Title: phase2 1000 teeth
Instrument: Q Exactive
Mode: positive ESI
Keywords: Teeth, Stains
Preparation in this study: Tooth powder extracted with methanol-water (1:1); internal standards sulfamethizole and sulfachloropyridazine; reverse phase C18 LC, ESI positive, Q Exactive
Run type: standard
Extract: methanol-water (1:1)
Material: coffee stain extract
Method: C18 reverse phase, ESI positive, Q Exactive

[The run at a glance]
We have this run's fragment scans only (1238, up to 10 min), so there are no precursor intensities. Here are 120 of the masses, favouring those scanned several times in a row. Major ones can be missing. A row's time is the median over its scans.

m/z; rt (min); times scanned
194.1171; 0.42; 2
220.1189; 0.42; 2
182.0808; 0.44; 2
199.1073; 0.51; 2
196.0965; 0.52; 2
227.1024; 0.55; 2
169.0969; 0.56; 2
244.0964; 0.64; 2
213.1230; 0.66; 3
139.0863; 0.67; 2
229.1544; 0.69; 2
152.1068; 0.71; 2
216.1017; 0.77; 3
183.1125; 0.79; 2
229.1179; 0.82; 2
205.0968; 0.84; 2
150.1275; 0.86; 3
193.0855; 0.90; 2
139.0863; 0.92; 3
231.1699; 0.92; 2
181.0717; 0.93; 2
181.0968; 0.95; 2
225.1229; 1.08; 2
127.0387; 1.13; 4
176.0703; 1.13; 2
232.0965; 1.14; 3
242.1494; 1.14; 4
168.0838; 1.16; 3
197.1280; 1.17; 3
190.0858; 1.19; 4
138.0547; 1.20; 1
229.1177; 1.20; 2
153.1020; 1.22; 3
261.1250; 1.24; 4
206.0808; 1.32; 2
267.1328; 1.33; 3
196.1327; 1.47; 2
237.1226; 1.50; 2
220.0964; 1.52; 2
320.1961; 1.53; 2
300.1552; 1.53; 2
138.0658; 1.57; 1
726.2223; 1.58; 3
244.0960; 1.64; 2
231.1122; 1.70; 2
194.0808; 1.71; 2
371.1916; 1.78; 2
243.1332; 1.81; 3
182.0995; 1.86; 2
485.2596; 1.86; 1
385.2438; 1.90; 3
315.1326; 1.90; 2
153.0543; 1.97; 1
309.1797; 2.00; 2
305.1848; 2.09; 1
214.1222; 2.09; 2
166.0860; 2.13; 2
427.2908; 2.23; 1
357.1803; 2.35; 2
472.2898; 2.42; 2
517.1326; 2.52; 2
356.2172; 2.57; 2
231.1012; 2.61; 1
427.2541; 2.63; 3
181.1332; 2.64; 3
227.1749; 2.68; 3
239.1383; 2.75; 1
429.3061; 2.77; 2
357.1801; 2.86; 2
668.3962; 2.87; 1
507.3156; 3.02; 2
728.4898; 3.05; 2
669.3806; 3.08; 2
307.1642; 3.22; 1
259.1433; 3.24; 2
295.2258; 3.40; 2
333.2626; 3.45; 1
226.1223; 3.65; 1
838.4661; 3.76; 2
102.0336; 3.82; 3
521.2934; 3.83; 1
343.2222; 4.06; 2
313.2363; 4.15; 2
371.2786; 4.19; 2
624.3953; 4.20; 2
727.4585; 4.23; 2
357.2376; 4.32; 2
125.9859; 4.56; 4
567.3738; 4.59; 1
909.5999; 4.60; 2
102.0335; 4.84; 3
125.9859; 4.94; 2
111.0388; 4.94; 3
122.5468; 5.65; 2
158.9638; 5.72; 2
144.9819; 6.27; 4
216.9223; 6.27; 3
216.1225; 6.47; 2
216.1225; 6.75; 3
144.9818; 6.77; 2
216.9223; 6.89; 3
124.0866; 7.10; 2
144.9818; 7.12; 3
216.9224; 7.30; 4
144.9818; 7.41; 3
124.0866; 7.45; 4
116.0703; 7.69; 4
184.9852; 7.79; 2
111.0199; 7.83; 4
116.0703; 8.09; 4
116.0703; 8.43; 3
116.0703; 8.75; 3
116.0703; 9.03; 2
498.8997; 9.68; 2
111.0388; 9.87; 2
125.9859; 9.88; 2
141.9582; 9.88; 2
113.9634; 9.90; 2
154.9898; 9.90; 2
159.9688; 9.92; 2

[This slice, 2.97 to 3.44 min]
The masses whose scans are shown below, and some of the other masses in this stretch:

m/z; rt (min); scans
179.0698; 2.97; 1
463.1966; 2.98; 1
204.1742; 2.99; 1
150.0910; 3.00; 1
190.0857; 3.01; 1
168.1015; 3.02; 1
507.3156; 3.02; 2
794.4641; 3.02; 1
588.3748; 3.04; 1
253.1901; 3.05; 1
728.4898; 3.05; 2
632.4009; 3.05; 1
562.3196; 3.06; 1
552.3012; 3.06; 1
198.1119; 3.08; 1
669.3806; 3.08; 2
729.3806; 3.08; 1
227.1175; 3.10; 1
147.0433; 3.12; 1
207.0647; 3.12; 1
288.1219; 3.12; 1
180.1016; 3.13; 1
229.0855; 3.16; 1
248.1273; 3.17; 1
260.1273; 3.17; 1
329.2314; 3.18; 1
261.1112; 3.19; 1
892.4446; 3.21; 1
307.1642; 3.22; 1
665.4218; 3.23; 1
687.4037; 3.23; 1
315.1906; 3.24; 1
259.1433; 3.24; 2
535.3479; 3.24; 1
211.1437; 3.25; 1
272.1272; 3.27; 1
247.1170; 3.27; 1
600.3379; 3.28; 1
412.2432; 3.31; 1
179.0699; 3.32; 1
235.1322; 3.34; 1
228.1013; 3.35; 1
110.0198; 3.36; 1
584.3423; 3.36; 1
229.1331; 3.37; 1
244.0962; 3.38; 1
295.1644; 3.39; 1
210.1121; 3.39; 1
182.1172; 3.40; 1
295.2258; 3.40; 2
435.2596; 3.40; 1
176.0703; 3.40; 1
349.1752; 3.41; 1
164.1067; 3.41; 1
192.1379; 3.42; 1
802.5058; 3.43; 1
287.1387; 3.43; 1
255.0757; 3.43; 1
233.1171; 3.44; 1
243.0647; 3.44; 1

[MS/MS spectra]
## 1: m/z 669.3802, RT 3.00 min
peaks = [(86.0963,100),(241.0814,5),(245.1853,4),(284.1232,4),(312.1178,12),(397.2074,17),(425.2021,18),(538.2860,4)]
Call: C31H53N6O10+; most likely C31H52N6O10 as [M+H]+. No structure assigned.
Peak assignments:
  538.2860: C25H40N5O8+
  425.2021: C19H29N4O7+
  312.1178: C13H18N3O6+
  245.1853: C12H25N2O3+
  241.0814: C10H13N2O5+
  86.0963: C5H12N+

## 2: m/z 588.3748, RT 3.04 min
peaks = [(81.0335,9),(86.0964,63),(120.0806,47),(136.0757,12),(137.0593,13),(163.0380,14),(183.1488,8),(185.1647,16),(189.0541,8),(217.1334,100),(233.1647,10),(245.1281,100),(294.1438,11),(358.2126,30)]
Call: [M+H]+ of C31H49N5O6; a weak lead is CCC(C)C(NC(=O)C1CCCN1C(=O)C(N)Cc1ccccc1)C(=O)NC(CC(C)C)C(=O)NC(C(=O)O)C(C)C or something close to it.
Peak assignments:
  358.2126: C20H28N3O3+
  294.1438: C14H20N3O4+
  245.1281: C14H17N2O2+
  233.1647: C14H21N2O+
  217.1334: C13H17N2O+
  189.0541: C11H9O3+
  185.1647: C10H21N2O+
  183.1488: C10H19N2O+
  163.0380: C9H7O3+
  137.0593: C8H9O2+
  136.0757: C8H10NO+
  120.0806: C8H10N+
  86.0964: C5H12N+
  81.0335: C5H5O+

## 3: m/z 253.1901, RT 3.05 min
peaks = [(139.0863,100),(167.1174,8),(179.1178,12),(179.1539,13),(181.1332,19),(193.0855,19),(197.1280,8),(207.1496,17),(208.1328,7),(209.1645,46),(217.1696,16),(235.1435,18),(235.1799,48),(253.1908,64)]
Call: C14H25N2O2+; most likely C14H24N2O2 as [M+H]+. No structure assigned.
Peak assignments:
  253.1908: precursor
  235.1799: C14H23N2O+ loss of H2O
  217.1696: C14H21N2+ loss of 2 H2O
  209.1645: C12H21N2O+ loss of C2H4O
  208.1328: C12H18NO2+ loss of C2H7N
  207.1496: C12H19N2O+ loss of C2H6O
  197.1280: C10H17N2O2+ loss of C4H8
  181.1332: C10H17N2O+ loss of C4H8O
  179.1539: C11H19N2+ loss of C3H6O2
  179.1178: C10H15N2O+ loss of C4H10O
  167.1174: C9H15N2O+ loss of C5H10O
  139.0863: C7H11N2O+

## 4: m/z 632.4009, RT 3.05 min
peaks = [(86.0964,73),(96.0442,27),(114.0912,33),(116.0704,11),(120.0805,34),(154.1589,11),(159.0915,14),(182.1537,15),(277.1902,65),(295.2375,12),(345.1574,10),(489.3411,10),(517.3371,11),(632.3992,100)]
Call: Candidate ion formulas, none certain: C33H54N5O7+, score 0.10. Small ions: 159.0915 C10H11N2+, 154.1589 C10H20N+, 120.0805 C8H10N+, 116.0704 C5H10NO2+, 114.0912 C6H12NO+, 96.0442 C5H6NO+, 86.0964 C5H12N+. Commonly read as 159.0915 (tryptophan immonium), 120.0805 (phenylalanine immonium), 86.0964 (leucine or isoleucine immonium), though other structures fit.

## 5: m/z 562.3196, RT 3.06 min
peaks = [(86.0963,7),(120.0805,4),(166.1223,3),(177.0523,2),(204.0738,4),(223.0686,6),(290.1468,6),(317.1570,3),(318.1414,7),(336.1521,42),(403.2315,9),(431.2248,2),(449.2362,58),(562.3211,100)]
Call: C26H45N5NaO7+; most likely C26H45N5O7 as [M+Na]+. No structure assigned.
Peak assignments:
  562.3211: precursor
  449.2362: C20H34N4NaO6+
  431.2248: C20H32N4NaO5+
  290.1468: C13H21N3NaO3+
  223.0686: C8H12N2NaO4+
  204.0738: C8H11N3NaO2+
  166.1223: C10H16NO+
  120.0805: C8H10N+
  86.0963: C5H12N+

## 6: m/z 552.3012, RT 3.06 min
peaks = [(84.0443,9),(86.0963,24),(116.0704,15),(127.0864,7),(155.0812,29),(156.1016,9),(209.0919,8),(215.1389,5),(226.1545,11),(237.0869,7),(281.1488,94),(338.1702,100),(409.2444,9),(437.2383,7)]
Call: C26H42N5O8+; most likely C26H41N5O8 as [M+H]+. No structure assigned.
Peak assignments:
  437.2383: C21H33N4O6+
  409.2444: C20H33N4O5+
  338.1702: C16H24N3O5+
  281.1488: C14H21N2O4+
  237.0869: C11H13N2O4+
  226.1545: C11H20N3O2+
  215.1389: C10H19N2O3+
  209.0919: C10H13N2O3+
  156.1016: C8H14NO2+
  155.0812: C7H11N2O2+
  127.0864: C6H11N2O+
  116.0704: C5H10NO2+
  86.0963: C5H12N+
  84.0443: C4H6NO+

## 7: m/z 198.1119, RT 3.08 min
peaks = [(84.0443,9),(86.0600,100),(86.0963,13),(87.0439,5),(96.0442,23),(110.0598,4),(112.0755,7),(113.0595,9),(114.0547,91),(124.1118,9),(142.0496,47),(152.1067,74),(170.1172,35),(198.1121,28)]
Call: Composition C10H16NO3+; not identified further.
Peak assignments:
  198.1121: precursor
  170.1172: C9H16NO2+ loss of CO
  152.1067: C9H14NO+ loss of CH2O2
  142.0496: C6H8NO3+ loss of C4H8
  124.1118: C8H14N+ loss of C2H2O3
  114.0547: C5H8NO2+ loss of C5H8O
  113.0595: C6H9O2+ loss of C4H7NO
  112.0755: C6H10NO+ loss of C4H6O2
  110.0598: C6H8NO+ loss of C4H8O2
  96.0442: C5H6NO+
  87.0439: C4H7O2+
  86.0963: C5H12N+
  86.0600: C4H8NO+
  84.0443: C4H6NO+

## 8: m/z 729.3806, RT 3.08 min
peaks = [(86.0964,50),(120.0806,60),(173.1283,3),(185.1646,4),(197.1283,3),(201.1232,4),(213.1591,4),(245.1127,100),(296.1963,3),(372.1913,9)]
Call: Best ion formula, uncertain: C36H53N6O10+.
Peak assignments:
  372.1913: C20H26N3O4+
  245.1127: C10H17N2O5+
  201.1232: C9H17N2O3+
  185.1646: C10H21N2O+
  120.0806: C8H10N+
  86.0964: C5H12N+

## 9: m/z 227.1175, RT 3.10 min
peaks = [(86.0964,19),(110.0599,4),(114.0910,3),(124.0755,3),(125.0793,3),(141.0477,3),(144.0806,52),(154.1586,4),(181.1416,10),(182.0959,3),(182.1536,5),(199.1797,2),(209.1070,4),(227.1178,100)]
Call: Composition C14H15N2O+; not identified further.
Peak assignments:
  227.1178: precursor
  209.1070: C14H13N2+ loss of H2O
  182.0959: C13H12N+ loss of CH3NO
  144.0806: C10H10N+ loss of C4H5NO
  124.0755: C7H10NO+
  110.0599: C6H8NO+

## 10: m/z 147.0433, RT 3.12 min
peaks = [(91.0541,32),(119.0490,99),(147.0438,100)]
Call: Composition C9H7O2+; not identified further.
Peak assignments:
  147.0438: precursor
  119.0490: C8H7O+ loss of CO
  91.0541: C7H7+ loss of C2O2

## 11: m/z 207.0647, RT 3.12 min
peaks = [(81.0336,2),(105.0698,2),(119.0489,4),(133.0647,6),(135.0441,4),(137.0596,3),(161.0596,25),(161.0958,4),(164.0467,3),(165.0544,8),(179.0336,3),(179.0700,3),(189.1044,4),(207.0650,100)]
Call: Composition C11H11O4+; not identified further.
Peak assignments:
  207.0650: precursor
  179.0700: C10H11O3+ loss of CO
  179.0336: C9H7O4+ loss of C2H4
  165.0544: C9H9O3+ loss of C2H2O
  164.0467: C9H8O3+•
  161.0596: C10H9O2+ loss of CH2O2
  137.0596: C8H9O2+ loss of C3H2O2
  135.0441: C8H7O2+ loss of C3H4O2
  133.0647: C9H9O+ loss of C2H2O3
  119.0489: C8H7O+ loss of C3H4O3
  105.0698: C8H9+
  81.0336: C5H5O+

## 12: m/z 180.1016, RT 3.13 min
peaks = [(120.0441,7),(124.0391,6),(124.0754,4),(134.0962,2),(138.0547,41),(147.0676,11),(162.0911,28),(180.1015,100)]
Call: C10H14NO2+; most likely C10H13NO2 as [M+H]+. No structure assigned.
Peak assignments:
  180.1015: precursor
  162.0911: C10H12NO+ loss of H2O
  147.0676: C9H9NO+•
  138.0547: C7H8NO2+ loss of C3H6
  134.0962: C9H12N+ loss of CH2O2
  124.0754: C7H10NO+ loss of C3H4O
  124.0391: C6H6NO2+ loss of C4H8
  120.0441: C7H6NO+ loss of C3H8O

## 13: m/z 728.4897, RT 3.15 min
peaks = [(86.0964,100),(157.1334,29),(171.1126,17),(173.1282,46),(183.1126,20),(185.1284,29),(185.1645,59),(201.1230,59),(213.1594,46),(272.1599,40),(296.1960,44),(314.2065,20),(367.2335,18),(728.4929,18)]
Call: C35H66N7O9+; most likely C35H65N7O9 as [M+H]+. No structure assigned.
Peak assignments:
  728.4929: precursor
  314.2065: C15H28N3O4+
  296.1960: C15H26N3O3+
  272.1599: C12H22N3O4+
  213.1594: C11H21N2O2+
  201.1230: C9H17N2O3+
  185.1645: C10H21N2O+
  185.1284: C9H17N2O2+
  183.1126: C9H15N2O2+
  173.1282: C8H17N2O2+
  171.1126: C8H15N2O2+
  157.1334: C8H17N2O+
  86.0964: C5H12N+

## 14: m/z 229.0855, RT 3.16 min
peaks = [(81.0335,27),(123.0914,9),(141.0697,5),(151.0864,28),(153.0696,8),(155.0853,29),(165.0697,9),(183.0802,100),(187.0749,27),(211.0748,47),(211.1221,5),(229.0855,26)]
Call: C14H13O3+; most likely C14H12O3 as [M+H]+. No structure assigned.
Peak assignments:
  229.0855: precursor
  211.0748: C14H11O2+ loss of H2O
  187.0749: C12H11O2+ loss of C2H2O
  183.0802: C13H11O+ loss of CH2O2
  165.0697: C13H9+ loss of CH2O2 + H2O
  155.0853: C12H11+ loss of C2H2O3
  153.0696: C12H9+ loss of C2H4O3
  141.0697: C11H9+ loss of C3H4O3
  81.0335: C5H5O+

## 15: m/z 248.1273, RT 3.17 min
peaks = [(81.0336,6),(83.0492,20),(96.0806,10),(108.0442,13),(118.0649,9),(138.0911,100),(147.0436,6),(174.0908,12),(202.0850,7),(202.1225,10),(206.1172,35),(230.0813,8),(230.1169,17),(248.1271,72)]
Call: C14H18NO3+; most likely C14H17NO3 as [M+H]+. No structure assigned.
Peak assignments:
  248.1271: precursor
  230.1169: C14H16NO2+ loss of H2O
  206.1172: C12H16NO2+ loss of C2H2O
  202.1225: C13H16NO+ loss of CH2O2
  202.0850: C12H12NO2+ loss of C2H6O
  174.0908: C11H12NO+ loss of C3H6O2
  147.0436: C9H7O2+
  138.0911: C8H12NO+
  118.0649: C8H8N+
  108.0442: C6H6NO+
  96.0806: C6H10N+
  83.0492: C5H7O+
  81.0336: C5H5O+

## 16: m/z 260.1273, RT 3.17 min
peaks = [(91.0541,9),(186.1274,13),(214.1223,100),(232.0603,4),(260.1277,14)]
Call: Composition C15H18NO3+; not identified further.
Peak assignments:
  260.1277: precursor
  214.1223: C14H16NO+ loss of CH2O2
  186.1274: C13H16N+ loss of C2H2O3
  91.0541: C7H7+

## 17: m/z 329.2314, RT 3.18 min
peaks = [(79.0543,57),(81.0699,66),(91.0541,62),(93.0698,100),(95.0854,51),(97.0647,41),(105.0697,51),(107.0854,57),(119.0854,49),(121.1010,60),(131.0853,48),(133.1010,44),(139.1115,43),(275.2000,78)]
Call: C18H33O5+; most likely C18H32O5 as [M+H]+. No structure assigned.
Peak assignments:
  275.2000: C18H27O2+ loss of 3 H2O
  139.1115: C9H15O+
  133.1010: C10H13+
  131.0853: C10H11+
  121.1010: C9H13+
  119.0854: C9H11+
  107.0854: C8H11+
  105.0697: C8H9+
  97.0647: C6H9O+
  95.0854: C7H11+
  93.0698: C7H9+
  91.0541: C7H7+
  81.0699: C6H9+
  79.0543: C6H7+

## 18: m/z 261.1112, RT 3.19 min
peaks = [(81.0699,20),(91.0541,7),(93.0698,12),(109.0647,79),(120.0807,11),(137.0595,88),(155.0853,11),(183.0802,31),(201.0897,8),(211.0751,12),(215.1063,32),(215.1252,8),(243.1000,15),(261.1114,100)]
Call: Formula only (level 4): C15H16O4, [M+H]+.
Peak assignments:
  261.1114: precursor
  243.1000: C15H15O3+ loss of H2O
  215.1063: C14H15O2+ loss of CH2O2
  211.0751: C14H11O2+
  201.0897: C13H13O2+ loss of C2H4O2
  183.0802: C13H11O+ loss of C2H6O3
  155.0853: C12H11+
  137.0595: C8H9O2+
  109.0647: C7H9O+
  93.0698: C7H9+
  91.0541: C7H7+
  81.0699: C6H9+

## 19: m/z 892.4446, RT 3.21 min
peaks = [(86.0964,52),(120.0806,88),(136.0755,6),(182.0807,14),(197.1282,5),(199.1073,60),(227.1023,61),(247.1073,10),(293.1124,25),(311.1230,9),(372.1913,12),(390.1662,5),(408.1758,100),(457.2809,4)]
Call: C45H62N7O12+; most likely C45H61N7O12 as [M+H]+. No structure assigned.
Peak assignments:
  311.1230: C14H19N2O6+
  293.1124: C14H17N2O5+
  247.1073: C13H15N2O3+
  227.1023: C10H15N2O4+
  199.1073: C9H15N2O3+
  197.1282: C10H17N2O2+
  182.0807: C9H12NO3+
  136.0755: C8H10NO+
  120.0806: C8H10N+
  86.0964: C5H12N+

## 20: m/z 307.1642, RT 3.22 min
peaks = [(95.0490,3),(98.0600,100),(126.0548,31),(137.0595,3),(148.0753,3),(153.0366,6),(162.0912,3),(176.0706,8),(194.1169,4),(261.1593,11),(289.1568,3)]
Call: C16H23N2O4+; most likely C16H22N2O4 as [M+H]+. No structure assigned.
Peak assignments:
  261.1593: C15H21N2O2+ loss of CH2O2
  176.0706: C10H10NO2+
  126.0548: C6H8NO2+
  98.0600: C5H8NO+

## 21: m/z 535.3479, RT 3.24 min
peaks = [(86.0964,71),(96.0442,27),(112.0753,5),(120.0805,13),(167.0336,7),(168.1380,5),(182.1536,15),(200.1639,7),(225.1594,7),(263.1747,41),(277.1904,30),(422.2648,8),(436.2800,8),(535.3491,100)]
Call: C28H47N4O6+; most likely C28H46N4O6 as [M+H]+. No structure assigned.
Peak assignments:
  535.3491: precursor
  436.2800: C23H38N3O5+ loss of C5H9NO
  422.2648: C22H36N3O5+
  277.1904: C16H25N2O2+
  263.1747: C15H23N2O2+
  225.1594: C12H21N2O2+
  200.1639: C11H22NO2+
  182.1536: C11H20NO+
  168.1380: C10H18NO+
  167.0336: C8H7O4+
  120.0805: C8H10N+
  112.0753: C6H10NO+
  96.0442: C5H6NO+
  86.0964: C5H12N+

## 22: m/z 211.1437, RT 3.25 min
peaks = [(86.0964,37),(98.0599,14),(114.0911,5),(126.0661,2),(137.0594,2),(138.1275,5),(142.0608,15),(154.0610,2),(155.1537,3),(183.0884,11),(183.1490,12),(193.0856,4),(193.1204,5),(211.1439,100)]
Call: [M+H]+ of C11H18N2O2; a weak lead is Cyclo(proline-leucine), CC(C)CC1NC(=O)C2CCCN2C1=O or something close to it.
Structure candidates for C11H18N2O2 [M+H]+, most likely first:
  Cyclo(proline-leucine), CC(C)CC1NC(=O)C2CCCN2C1=O (0.18)
  CCCCC1NC(=O)C2CCCN2C1=O (0.06)
  other (0.76)
Peak assignments:
  211.1439: precursor
  183.1490: C10H19N2O+ loss of CO
  155.1537: C9H19N2+ loss of C2O2
  138.1275: C9H16N+ loss of C2H3NO2
  137.0594: C8H9O2+ loss of C3H10N2
  114.0911: C6H12NO+ loss of C5H7NO
  98.0599: C5H8NO+
  86.0964: C5H12N+

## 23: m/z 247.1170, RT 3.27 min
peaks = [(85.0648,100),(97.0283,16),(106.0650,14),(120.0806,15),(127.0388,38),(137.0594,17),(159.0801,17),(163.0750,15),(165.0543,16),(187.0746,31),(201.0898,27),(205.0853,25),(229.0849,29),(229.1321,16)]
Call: Mass differences fit C6H10O5 to 85.0648. Small ions: 127.0388 C6H7O3+, 120.0806 C8H10N+, 106.0650 C7H8N+, 97.0283 C5H5O2+, 85.0648 C5H9O+.

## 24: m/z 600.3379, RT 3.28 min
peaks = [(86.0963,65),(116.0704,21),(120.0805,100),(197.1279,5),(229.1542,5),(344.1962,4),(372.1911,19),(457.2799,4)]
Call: C31H46N5O7+; most likely C31H45N5O7 as [M+H]+. No structure assigned.
Structure candidates for C31H45N5O7 [M+H]+, most likely first:
  CCC(C)C(NC(=O)C(Cc1ccccc1)NC(=O)C(CC(C)C)NC(=O)C1CCC(=O)N1)C(=O)N1CCCC1C(=O)O (in silico) (0.09)
  CCC(C)C(NC(=O)C1CCC(=O)N1)C(=O)NC(Cc1ccccc1)C(=O)NC(C(=O)N1CCCC1C(=O)O)C(C)CC (in silico) (0.07)
  other (0.84)
Peak assignments:
  372.1911: C20H26N3O4+
  344.1962: C19H26N3O3+
  229.1542: C11H21N2O3+
  197.1279: C10H17N2O2+
  120.0805: C8H10N+
  116.0704: C5H10NO2+
  86.0963: C5H12N+

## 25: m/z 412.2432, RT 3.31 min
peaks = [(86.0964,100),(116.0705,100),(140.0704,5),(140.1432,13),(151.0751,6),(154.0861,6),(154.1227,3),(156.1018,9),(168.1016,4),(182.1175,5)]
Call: C20H34N3O6+; most likely C20H33N3O6 as [M+H]+. No structure assigned.
Peak assignments:
  182.1175: C10H16NO2+
  156.1018: C8H14NO2+
  154.0861: C8H12NO2+
  151.0751: C9H11O2+
  140.1432: C9H18N+
  140.0704: C7H10NO2+
  116.0705: C5H10NO2+
  86.0964: C5H12N+

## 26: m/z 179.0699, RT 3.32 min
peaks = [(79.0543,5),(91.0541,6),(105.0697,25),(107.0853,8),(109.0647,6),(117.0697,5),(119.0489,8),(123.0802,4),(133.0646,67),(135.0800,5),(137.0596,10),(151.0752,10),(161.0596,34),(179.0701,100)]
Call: Composition C10H11O3+; not identified further.
Peak assignments:
  179.0701: precursor
  161.0596: C10H9O2+ loss of H2O
  151.0752: C9H11O2+ loss of CO
  137.0596: C8H9O2+ loss of C2H2O
  135.0800: C9H11O+ loss of CO2
  133.0646: C9H9O+ loss of CH2O2
  123.0802: C8H11O+ loss of C2O2
  119.0489: C8H7O+ loss of C2H4O2
  117.0697: C9H9+ loss of CH2O3
  109.0647: C7H9O+ loss of C3H2O2
  107.0853: C8H11+ loss of C2O3
  105.0697: C8H9+ loss of C2H2O3
  91.0541: C7H7+ loss of C3H4O3
  79.0543: C6H7+

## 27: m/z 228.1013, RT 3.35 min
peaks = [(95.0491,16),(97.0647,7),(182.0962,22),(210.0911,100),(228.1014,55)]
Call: C14H14NO2+; most likely C14H13NO2 as [M+H]+. No structure assigned.
Peak assignments:
  228.1014: precursor
  210.0911: C14H12NO+ loss of H2O
  182.0962: C13H12N+ loss of CH2O2
  97.0647: C6H9O+
  95.0491: C6H7O+

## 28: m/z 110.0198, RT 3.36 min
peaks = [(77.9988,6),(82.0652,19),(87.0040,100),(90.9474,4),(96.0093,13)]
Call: Likely inorganic or metal-containing ion. A better scan would help confirm this.

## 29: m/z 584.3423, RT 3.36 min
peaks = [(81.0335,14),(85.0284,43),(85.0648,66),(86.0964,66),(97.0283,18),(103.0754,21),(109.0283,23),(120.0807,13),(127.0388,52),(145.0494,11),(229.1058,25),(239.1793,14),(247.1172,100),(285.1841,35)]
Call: Composition C30H50NO10+; not identified further.
Peak assignments:
  285.1841: C19H25O2+
  247.1172: C11H19O6+
  239.1793: C18H23+
  229.1058: C11H17O5+
  145.0494: C6H9O4+
  127.0388: C6H7O3+
  109.0283: C6H5O2+
  103.0754: C5H11O2+
  97.0283: C5H5O2+
  85.0648: C5H9O+
  85.0284: C4H5O2+
  81.0335: C5H5O+

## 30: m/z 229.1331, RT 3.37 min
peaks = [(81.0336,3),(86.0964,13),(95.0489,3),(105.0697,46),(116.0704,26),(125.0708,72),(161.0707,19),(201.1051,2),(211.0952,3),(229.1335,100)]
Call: C14H17N2O+; most likely C14H16N2O as [M+H]+. No structure assigned.
Peak assignments:
  229.1335: precursor
  161.0707: C9H9N2O+ loss of C5H8
  125.0708: C6H9N2O+
  105.0697: C8H9+
  86.0964: C5H12N+

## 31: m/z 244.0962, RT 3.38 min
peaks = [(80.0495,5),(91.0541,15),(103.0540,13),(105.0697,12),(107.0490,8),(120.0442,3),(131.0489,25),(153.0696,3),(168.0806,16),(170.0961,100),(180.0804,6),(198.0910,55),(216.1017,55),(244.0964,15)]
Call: [M+H]+ of C14H13NO3, probably 2-(2-formylpyrrol-1-yl)-3-phenylpropanoic acid, O=Cc1cccn1C(Cc1ccccc1)C(=O)O.
Structure candidates for C14H13NO3 [M+H]+, most likely first:
  2-(2-formylpyrrol-1-yl)-3-phenylpropanoic acid, O=Cc1cccn1C(Cc1ccccc1)C(=O)O (0.71)
  O=C(O)C1=CCC2C(Cc3ccccc3)C(=O)N12 (0.04)
  other (0.25)
Peak assignments:
  244.0964: precursor
  216.1017: C13H14NO2+ loss of CO
  198.0910: C13H12NO+ loss of CH2O2
  180.0804: C13H10N+ loss of CH2O2 + H2O
  170.0961: C12H12N+ loss of C2H2O3
  168.0806: C12H10N+ loss of C2H4O3
  131.0489: C9H7O+
  107.0490: C7H7O+
  105.0697: C8H9+
  103.0540: C8H7+
  91.0541: C7H7+ benzyl/tropylium
  80.0495: C5H6N+

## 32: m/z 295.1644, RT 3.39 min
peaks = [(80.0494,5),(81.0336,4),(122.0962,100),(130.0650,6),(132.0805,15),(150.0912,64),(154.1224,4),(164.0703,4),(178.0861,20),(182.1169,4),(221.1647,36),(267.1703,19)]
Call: C15H23N2O4+; most likely C15H22N2O4 as [M+H]+. No structure assigned.
Peak assignments:
  267.1703: C14H23N2O3+ loss of CO
  221.1647: C13H21N2O+ loss of C2H2O3
  178.0861: C10H12NO2+
  164.0703: C9H10NO2+
  154.1224: C9H16NO+
  150.0912: C9H12NO+
  132.0805: C9H10N+
  130.0650: C9H8N+
  122.0962: C8H12N+
  80.0494: C5H6N+

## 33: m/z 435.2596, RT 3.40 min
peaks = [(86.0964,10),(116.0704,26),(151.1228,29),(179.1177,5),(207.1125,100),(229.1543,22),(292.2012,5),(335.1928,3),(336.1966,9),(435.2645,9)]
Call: Small ions: 151.1228 C9H15N2+, 116.0704 C5H10NO2+, 86.0964 C5H12N+.

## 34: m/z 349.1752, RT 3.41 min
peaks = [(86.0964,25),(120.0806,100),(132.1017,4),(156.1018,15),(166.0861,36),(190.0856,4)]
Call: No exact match. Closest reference: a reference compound, CCCC=CC(=O)NC(Cc1ccccc1)C(=O)O ([M+H]+ 262.1438), shifted by +87.0320 (+C3H5NO2). 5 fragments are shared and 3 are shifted. Formula C18H24N2O5, [M+H]+. Treat the relationship as a lead only.
Peak assignments:
  190.0856: C11H12NO2+
  166.0861: C9H12NO2+
  156.1018: C8H14NO2+
  120.0806: C8H10N+
  86.0964: C5H12N+

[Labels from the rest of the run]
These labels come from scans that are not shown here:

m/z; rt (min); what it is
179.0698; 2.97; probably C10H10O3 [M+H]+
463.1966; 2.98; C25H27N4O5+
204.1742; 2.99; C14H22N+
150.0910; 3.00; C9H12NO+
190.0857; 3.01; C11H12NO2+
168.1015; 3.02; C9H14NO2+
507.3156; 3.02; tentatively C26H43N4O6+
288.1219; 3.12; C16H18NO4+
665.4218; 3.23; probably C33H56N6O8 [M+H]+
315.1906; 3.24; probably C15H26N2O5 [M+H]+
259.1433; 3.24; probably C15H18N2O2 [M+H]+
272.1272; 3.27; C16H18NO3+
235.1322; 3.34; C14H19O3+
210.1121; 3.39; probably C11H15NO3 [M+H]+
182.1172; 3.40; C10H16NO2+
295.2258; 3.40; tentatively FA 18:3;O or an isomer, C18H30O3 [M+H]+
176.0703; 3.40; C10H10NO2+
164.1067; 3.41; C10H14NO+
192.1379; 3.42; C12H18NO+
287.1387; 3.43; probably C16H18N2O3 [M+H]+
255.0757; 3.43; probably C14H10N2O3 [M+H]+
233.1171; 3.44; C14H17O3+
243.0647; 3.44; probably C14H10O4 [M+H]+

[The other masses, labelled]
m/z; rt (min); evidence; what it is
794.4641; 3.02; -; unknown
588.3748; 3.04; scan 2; tentatively CCC(C)C(NC(=O)C1CCCN1C(=O)C(N)Cc1ccccc1)C(=O)NC(CC(C)C)C(=O)NC(C(=O)O)C(C)C or an isomer, C31H49N5O6 [M+H]+
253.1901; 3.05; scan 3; probably C14H24N2O2 [M+H]+
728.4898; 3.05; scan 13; probably C35H65N7O9 [M+H]+
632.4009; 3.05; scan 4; unknown
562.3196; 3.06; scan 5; probably C26H45N5O7 [M+Na]+
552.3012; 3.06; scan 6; probably C26H41N5O8 [M+H]+
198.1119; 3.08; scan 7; C10H16NO3+
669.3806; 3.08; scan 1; probably C31H52N6O10 [M+H]+
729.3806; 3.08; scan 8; tentatively C36H53N6O10+
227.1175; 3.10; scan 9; C14H15N2O+
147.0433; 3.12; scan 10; C9H7O2+
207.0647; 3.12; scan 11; C11H11O4+
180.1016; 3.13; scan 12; probably C10H13NO2 [M+H]+
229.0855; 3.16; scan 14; probably C14H12O3 [M+H]+
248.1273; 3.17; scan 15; probably C14H17NO3 [M+H]+
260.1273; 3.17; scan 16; C15H18NO3+
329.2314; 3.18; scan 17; probably C18H32O5 [M+H]+
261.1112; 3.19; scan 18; probably C15H16O4 [M+H]+
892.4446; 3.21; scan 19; probably C45H61N7O12 [M+H]+
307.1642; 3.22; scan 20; probably C16H22N2O4 [M+H]+
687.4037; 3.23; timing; probably [M+Na]+ of the molecule that gives 665.4218 (C33H56N6O8)
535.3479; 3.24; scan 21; probably C28H46N4O6 [M+H]+
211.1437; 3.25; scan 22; tentatively Cyclo(proline-leucine) or an isomer, C11H18N2O2 [M+H]+
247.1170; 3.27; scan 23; unknown
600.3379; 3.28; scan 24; probably C31H45N5O7 [M+H]+
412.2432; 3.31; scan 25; probably C20H33N3O6 [M+H]+
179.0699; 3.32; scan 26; C10H11O3+
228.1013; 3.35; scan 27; probably C14H13NO2 [M+H]+
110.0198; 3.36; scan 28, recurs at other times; probably an inorganic or metal-containing ion (perhaps background, or a peak's tail)
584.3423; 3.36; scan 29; C30H50NO10+
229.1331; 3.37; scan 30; probably C14H16N2O [M+H]+
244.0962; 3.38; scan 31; likely 2-(2-formylpyrrol-1-yl)-3-phenylpropanoic acid, C14H13NO3 [M+H]+
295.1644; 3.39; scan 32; probably C15H22N2O4 [M+H]+
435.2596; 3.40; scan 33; unknown
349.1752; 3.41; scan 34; probably C18H24N2O5 [M+H]+
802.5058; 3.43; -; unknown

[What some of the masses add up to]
- At 3.23 min, 2 masses probably come from one molecule, C33H56N6O8: 665.4218 [M+H]+ and 687.4037 [M+Na]+.